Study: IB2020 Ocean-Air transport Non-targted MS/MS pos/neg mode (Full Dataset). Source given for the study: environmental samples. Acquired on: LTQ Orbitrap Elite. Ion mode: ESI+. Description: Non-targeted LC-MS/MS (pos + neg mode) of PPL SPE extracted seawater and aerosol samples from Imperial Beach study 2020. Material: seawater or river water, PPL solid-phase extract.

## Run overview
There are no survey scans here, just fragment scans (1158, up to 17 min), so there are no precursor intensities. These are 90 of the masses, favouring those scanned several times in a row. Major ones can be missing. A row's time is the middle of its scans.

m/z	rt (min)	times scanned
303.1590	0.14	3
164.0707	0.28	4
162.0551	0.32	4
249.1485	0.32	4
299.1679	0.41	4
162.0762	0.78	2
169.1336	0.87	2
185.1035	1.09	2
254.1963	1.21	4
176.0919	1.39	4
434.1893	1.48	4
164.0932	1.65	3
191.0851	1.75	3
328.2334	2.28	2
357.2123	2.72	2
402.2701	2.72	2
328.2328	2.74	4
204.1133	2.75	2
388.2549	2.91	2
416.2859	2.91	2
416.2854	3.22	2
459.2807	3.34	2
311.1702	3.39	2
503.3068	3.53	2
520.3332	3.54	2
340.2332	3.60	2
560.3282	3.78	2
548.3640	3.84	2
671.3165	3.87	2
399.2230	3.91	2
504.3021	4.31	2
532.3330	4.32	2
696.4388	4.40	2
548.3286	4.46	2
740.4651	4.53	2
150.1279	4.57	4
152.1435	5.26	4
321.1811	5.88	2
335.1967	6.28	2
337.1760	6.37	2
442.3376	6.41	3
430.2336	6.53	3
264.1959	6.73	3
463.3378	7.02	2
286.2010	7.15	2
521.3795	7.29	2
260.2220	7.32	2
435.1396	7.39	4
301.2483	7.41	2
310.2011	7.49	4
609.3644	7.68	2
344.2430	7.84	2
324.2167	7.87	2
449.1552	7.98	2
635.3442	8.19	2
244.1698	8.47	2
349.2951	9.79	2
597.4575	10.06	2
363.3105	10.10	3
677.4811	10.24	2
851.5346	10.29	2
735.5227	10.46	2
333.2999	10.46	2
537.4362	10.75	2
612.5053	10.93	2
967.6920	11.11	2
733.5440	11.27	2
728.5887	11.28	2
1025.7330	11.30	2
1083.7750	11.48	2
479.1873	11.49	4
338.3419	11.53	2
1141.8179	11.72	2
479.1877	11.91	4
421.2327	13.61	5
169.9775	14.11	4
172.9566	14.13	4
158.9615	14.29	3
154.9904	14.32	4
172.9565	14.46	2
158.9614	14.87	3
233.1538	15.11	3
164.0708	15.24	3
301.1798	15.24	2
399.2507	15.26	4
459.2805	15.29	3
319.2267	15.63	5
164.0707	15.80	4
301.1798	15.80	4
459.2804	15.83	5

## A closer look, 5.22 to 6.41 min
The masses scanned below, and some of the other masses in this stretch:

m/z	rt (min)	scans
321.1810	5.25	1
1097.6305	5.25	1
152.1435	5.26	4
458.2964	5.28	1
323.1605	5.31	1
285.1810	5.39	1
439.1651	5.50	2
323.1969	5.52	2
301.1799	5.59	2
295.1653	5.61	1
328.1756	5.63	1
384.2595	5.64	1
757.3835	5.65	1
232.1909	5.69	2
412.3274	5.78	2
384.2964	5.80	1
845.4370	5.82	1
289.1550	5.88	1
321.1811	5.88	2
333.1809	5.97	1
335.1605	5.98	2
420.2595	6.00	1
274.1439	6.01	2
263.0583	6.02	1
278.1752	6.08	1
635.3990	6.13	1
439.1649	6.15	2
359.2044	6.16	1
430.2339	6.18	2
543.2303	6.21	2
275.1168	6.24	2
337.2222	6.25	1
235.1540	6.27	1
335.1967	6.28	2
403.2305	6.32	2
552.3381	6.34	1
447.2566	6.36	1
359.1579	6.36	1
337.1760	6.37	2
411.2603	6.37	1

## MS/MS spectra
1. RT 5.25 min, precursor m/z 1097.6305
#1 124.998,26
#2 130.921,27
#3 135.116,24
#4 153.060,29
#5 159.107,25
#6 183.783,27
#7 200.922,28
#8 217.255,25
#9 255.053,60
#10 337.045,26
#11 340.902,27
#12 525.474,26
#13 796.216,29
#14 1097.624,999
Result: Tentative composition C48H98NaO25+. Another ion of the same compound would help confirm this.

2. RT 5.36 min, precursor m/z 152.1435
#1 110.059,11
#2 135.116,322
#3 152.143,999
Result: The ion is C10H18N+. Confidence 1.00.
Annotated peaks:
- m/z 135.116 C10H15+ (NH3 lost)
- m/z 152.143 precursor

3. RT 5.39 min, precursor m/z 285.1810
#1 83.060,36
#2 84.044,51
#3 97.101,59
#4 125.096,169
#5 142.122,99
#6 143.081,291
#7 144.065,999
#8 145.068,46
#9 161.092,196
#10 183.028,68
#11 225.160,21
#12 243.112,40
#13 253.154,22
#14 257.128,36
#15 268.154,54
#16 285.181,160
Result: Likely formula C14H24N2O4 ([M+H]+, ion C14H25N2O4+). Confidence 0.82. Class: Carboxylic acids and derivatives.
Structure candidates, most likely first:
- CCCCCC=CC(=O)NC(CCC(N)=O)C(=O)OC as [M+H]+ (in silico), p=0.15
- CCCCCC(O)CC(=O)NC(CCC(N)=O)C(=O)OC as [M+H-H2O]+ (in silico), p=0.05
- other, p=0.80
Annotated peaks:
- m/z 84.044 C4H6NO+
- m/z 97.101 C7H13+
- m/z 125.096 C8H13O+
- m/z 142.122 C8H16NO+
- m/z 143.081 C6H11N2O2+
- m/z 144.065 C6H10NO3+
- m/z 161.092 C6H13N2O3+
- m/z 268.154 C14H22NO4+ (NH3 lost)
- m/z 285.181 precursor

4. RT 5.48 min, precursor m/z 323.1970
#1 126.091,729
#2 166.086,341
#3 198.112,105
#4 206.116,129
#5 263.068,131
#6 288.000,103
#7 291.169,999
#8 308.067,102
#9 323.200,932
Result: Likely formula C17H26N2O4 ([M+H]+, ion C17H27N2O4+). Confidence 0.73.
Annotated peaks:
- m/z 126.091 C7H12NO+
- m/z 166.086 C9H12NO2+
- m/z 198.112 C10H16NO3+
- m/z 206.116 C12H16NO2+
- m/z 291.169 C16H23N2O3+ (CH4O lost)

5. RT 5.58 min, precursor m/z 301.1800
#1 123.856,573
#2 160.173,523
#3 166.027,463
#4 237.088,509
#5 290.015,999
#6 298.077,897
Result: The ion is C19H25O3+. A better scan would help confirm this.

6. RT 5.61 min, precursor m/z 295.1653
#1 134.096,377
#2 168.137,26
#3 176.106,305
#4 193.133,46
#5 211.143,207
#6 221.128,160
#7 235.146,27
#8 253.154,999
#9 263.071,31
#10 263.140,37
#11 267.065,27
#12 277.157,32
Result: Tentative composition C15H23N2O4+. Confidence 0.65.
Annotated peaks:
- m/z 134.096 C9H12N+
- m/z 176.106 C11H14NO+
- m/z 193.133 C11H17N2O+
- m/z 211.143 C11H19N2O2+ (C4H4O2 lost)
- m/z 221.128 C12H17N2O2+ (C3H6O2 lost)
- m/z 253.154 C13H21N2O3+ (C2H2O lost)

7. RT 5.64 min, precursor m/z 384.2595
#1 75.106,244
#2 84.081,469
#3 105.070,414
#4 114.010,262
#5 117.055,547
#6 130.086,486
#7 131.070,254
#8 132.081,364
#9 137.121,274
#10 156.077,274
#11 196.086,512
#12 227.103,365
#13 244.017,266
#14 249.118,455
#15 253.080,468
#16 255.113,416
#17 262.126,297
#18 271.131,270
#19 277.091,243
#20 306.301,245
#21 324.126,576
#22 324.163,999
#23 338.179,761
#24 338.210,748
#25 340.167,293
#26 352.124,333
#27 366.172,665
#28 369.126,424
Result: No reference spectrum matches. No formula scored well. Low-mass fragments fit 131.070 C6H11O3+, 130.086 C6H12NO2+, 117.055 C5H9O3+.

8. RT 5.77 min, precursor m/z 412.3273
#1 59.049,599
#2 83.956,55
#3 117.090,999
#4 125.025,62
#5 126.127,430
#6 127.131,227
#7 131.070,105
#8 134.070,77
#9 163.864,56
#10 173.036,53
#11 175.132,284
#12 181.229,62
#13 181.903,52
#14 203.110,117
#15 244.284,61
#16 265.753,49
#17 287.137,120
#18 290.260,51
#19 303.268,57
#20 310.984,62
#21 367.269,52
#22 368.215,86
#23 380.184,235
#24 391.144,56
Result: The ion is C20H46NO7+. A better scan would help confirm this. Confidence 0.95.
Annotated peaks:
- m/z 59.049 C3H7O+
- m/z 117.090 C6H13O2+
- m/z 131.070 C6H11O3+
- m/z 175.132 C9H19O3+

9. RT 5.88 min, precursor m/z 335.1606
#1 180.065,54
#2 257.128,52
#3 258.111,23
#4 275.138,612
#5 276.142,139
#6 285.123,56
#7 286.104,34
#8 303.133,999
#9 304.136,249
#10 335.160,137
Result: Likely formula C17H22N2O5 ([M+H]+, ion C17H23N2O5+). Confidence 0.86.
Annotated peaks:
- m/z 180.065 C9H10NO3+
- m/z 257.128 C15H17N2O2+ (C2H6O3 lost)
- m/z 275.138 C15H19N2O3+ (C2H4O2 lost)
- m/z 285.123 C16H17N2O3+
- m/z 303.133 C16H19N2O4+ (CH4O lost)
- m/z 335.160 precursor

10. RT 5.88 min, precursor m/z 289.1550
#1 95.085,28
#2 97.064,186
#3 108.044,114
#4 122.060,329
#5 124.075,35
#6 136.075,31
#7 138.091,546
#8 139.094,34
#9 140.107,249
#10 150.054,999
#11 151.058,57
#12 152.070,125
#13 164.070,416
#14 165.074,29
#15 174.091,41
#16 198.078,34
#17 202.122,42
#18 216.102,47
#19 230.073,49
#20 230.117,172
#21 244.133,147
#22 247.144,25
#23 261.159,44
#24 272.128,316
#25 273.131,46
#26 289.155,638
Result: The ion is C16H21N2O3+. Confidence 0.99.
Annotated peaks:
- m/z 97.064 C6H9O+
- m/z 108.044 C6H6NO+
- m/z 122.060 C7H8NO+
- m/z 138.091 C8H12NO+
- m/z 140.107 C8H14NO+
- m/z 150.054 C8H8NO2+
- m/z 152.070 C8H10NO2+
- m/z 164.070 C9H10NO2+
- m/z 174.091 C11H12NO+
- m/z 202.122 C13H16NO+ (C3H5NO2 lost)
- m/z 216.102 C13H14NO2+ (C3H7NO lost)
- m/z 230.117 C14H16NO2+ (C2H5NO lost)
- m/z 244.133 C15H18NO2+ (CH3NO lost)
- m/z 261.159 C15H21N2O2+ (CO lost)
- m/z 272.128 C16H18NO3+ (NH3 lost)
- m/z 289.155 precursor

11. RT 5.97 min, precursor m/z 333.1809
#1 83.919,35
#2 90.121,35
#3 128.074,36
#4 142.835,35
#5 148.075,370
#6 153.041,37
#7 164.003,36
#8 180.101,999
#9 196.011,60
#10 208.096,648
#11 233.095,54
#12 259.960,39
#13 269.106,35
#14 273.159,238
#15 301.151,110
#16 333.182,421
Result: Likely formula C18H24N2O4 ([M+H]+, ion C18H25N2O4+). Confidence 0.93.
Annotated peaks:
- m/z 148.075 C9H10NO+
- m/z 180.101 C10H14NO2+
- m/z 208.096 C11H14NO3+
- m/z 233.095 C17H13O+
- m/z 273.159 C16H21N2O2+ (C2H4O2 lost)
- m/z 333.182 precursor

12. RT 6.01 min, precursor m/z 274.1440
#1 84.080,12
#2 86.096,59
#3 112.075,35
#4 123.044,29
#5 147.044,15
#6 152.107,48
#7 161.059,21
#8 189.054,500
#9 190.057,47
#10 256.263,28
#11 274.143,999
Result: [M+H]+ of C16H19NO3; best candidate, uncertain: O=C(C=CC=Cc1ccc(O)c(O)c1)N1CCCCC1. Confidence 0.66.
Structure candidates for C16H19NO3 [M+H]+, most likely first:
- O=C(C=CC=Cc1ccc(O)c(O)c1)N1CCCCC1, p=0.66
- other, p=0.34
Annotated peaks:
- m/z 86.096 C5H12N+
- m/z 112.075 C6H10NO+
- m/z 123.044 C7H7O2+
- m/z 152.107 C9H14NO+
- m/z 161.059 C10H9O2+
- m/z 189.054 C11H9O3+ (C5H11N lost)
- m/z 274.143 precursor

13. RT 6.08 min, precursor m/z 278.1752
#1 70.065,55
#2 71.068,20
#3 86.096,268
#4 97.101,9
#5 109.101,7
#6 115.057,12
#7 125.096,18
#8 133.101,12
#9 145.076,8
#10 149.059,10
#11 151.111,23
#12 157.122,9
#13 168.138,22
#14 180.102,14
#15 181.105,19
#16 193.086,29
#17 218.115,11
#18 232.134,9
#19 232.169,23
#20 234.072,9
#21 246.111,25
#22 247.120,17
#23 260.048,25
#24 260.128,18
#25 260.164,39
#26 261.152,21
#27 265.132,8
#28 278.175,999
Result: The ion is C16H24NO3+. Confidence 0.95.
Annotated peaks:
- m/z 70.065 C4H8N+
- m/z 86.096 C5H12N+
- m/z 125.096 C8H13O+
- m/z 133.101 C10H13+
- m/z 151.111 C10H15O+
- m/z 168.138 C10H18NO+
- m/z 180.102 C10H14NO2+ (C6H10O lost)
- m/z 193.086 C11H13O3+ (C5H11N lost)
- m/z 232.169 C15H22NO+ (CH2O2 lost)
- m/z 260.164 C16H22NO2+ (H2O lost)
- m/z 278.175 precursor

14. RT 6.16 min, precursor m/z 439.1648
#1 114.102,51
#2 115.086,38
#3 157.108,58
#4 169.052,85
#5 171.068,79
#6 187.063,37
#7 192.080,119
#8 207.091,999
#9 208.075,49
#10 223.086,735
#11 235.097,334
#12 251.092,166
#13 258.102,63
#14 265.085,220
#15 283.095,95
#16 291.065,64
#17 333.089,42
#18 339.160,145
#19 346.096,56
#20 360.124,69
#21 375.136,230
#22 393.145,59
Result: Likely formula C22H23ClN6O2 ([M+H]+, ion C22H24ClN6O2+). A better scan would help confirm this. Confidence 0.71.
Annotated peaks:
- m/z 114.102 C5H12N3+
- m/z 157.108 C6H13N4O+
- m/z 169.052 C8H10ClN2+
- m/z 171.068 C8H12ClN2+
- m/z 192.080 C14H10N+
- m/z 207.091 C14H11N2+
- m/z 208.075 C14H10NO+
- m/z 223.086 C14H11N2O+
- m/z 235.097 C14H11N4+
- m/z 251.092 C14H11N4O+
- m/z 258.102 C17H12N3+
- m/z 283.095 C12H16ClN4O2+
- m/z 333.089 C19H14ClN4+

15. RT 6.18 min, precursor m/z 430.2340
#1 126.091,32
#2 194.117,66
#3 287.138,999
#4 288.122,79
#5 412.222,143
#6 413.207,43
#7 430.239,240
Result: The ion is C23H32N3O5+. Confidence 1.00.
Annotated peaks:
- m/z 194.117 C11H16NO2+
- m/z 287.138 C16H19N2O3+
- m/z 288.122 C16H18NO4+
- m/z 412.222 C23H30N3O4+ (H2O lost)
- m/z 413.207 C23H29N2O5+ (NH3 lost)

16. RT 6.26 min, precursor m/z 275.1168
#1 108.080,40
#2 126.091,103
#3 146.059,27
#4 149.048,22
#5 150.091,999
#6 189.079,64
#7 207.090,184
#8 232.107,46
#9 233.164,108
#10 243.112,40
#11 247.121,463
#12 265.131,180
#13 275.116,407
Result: Probably not a sample metabolite as such: calcium adduct ion, CaC11H23O5+. A better scan would help confirm this. Confidence 0.69.

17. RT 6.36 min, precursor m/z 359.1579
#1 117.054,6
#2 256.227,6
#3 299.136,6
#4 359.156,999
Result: The ion is C17H24N2NaO5+. Confidence 0.91.
Structure candidates for C17H24N2O5 [M+Na]+, most likely first:
- CCC(=O)Nc1cccc(N(CCOC(C)=O)CCOC(C)=O)c1, p=0.14
- other, p=0.86
Annotated peaks:
- m/z 117.054 C5H9O3+
- m/z 299.136 C15H20N2NaO3+ (C2H4O2 lost)
- m/z 359.156 precursor

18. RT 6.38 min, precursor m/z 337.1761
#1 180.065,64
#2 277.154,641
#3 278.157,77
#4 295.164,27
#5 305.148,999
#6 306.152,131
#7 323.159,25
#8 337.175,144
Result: Tentative composition C17H25N2O5+. Confidence 0.77.
Annotated peaks:
- m/z 180.065 C9H10NO3+
- m/z 277.154 C15H21N2O3+ (C2H4O2 lost)
- m/z 305.148 C16H21N2O4+ (CH4O lost)
- m/z 337.175 precursor

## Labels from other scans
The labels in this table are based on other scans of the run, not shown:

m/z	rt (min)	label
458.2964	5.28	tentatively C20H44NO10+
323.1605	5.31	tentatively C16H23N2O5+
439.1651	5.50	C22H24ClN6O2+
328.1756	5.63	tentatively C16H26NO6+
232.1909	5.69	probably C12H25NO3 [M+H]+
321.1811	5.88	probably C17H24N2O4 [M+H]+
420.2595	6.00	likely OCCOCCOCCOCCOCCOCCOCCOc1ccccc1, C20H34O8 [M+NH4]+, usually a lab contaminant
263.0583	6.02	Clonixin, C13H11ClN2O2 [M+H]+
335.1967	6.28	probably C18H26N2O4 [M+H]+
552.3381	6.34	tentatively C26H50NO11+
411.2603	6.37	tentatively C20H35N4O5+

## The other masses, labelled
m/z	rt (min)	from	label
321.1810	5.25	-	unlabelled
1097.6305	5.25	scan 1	tentatively C48H98NaO25+
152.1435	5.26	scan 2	C10H18N+
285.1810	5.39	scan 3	probably C14H24N2O4 [M+H]+
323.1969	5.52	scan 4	probably C17H26N2O4 [M+H]+
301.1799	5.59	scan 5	probably C19H25O3+
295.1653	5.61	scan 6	tentatively C15H23N2O4+
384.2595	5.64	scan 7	unlabelled
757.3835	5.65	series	likely a PEG-type polymer or detergent, one of a series with steps of C2H4O
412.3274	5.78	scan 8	probably C20H46NO7+
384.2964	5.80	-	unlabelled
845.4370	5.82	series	likely a PEG-type polymer or detergent, one of a series with steps of C2H4O
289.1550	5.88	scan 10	C16H21N2O3+
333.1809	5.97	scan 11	probably C18H24N2O4 [M+H]+
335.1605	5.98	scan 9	probably C17H22N2O5 [M+H]+
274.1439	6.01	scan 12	tentatively O=C(C=CC=Cc1ccc(O)c(O)c1)N1CCCCC1, C16H19NO3 [M+H]+
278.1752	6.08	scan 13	C16H24NO3+
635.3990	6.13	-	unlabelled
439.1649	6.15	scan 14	probably C22H23ClN6O2 [M+H]+
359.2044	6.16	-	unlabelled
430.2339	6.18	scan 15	C23H32N3O5+
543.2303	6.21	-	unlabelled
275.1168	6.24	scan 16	probably a calcium adduct ion
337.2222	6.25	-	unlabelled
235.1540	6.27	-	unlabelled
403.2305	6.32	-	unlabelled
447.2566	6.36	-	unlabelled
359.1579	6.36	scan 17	C17H24N2NaO5+
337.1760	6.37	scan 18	tentatively C17H25N2O5+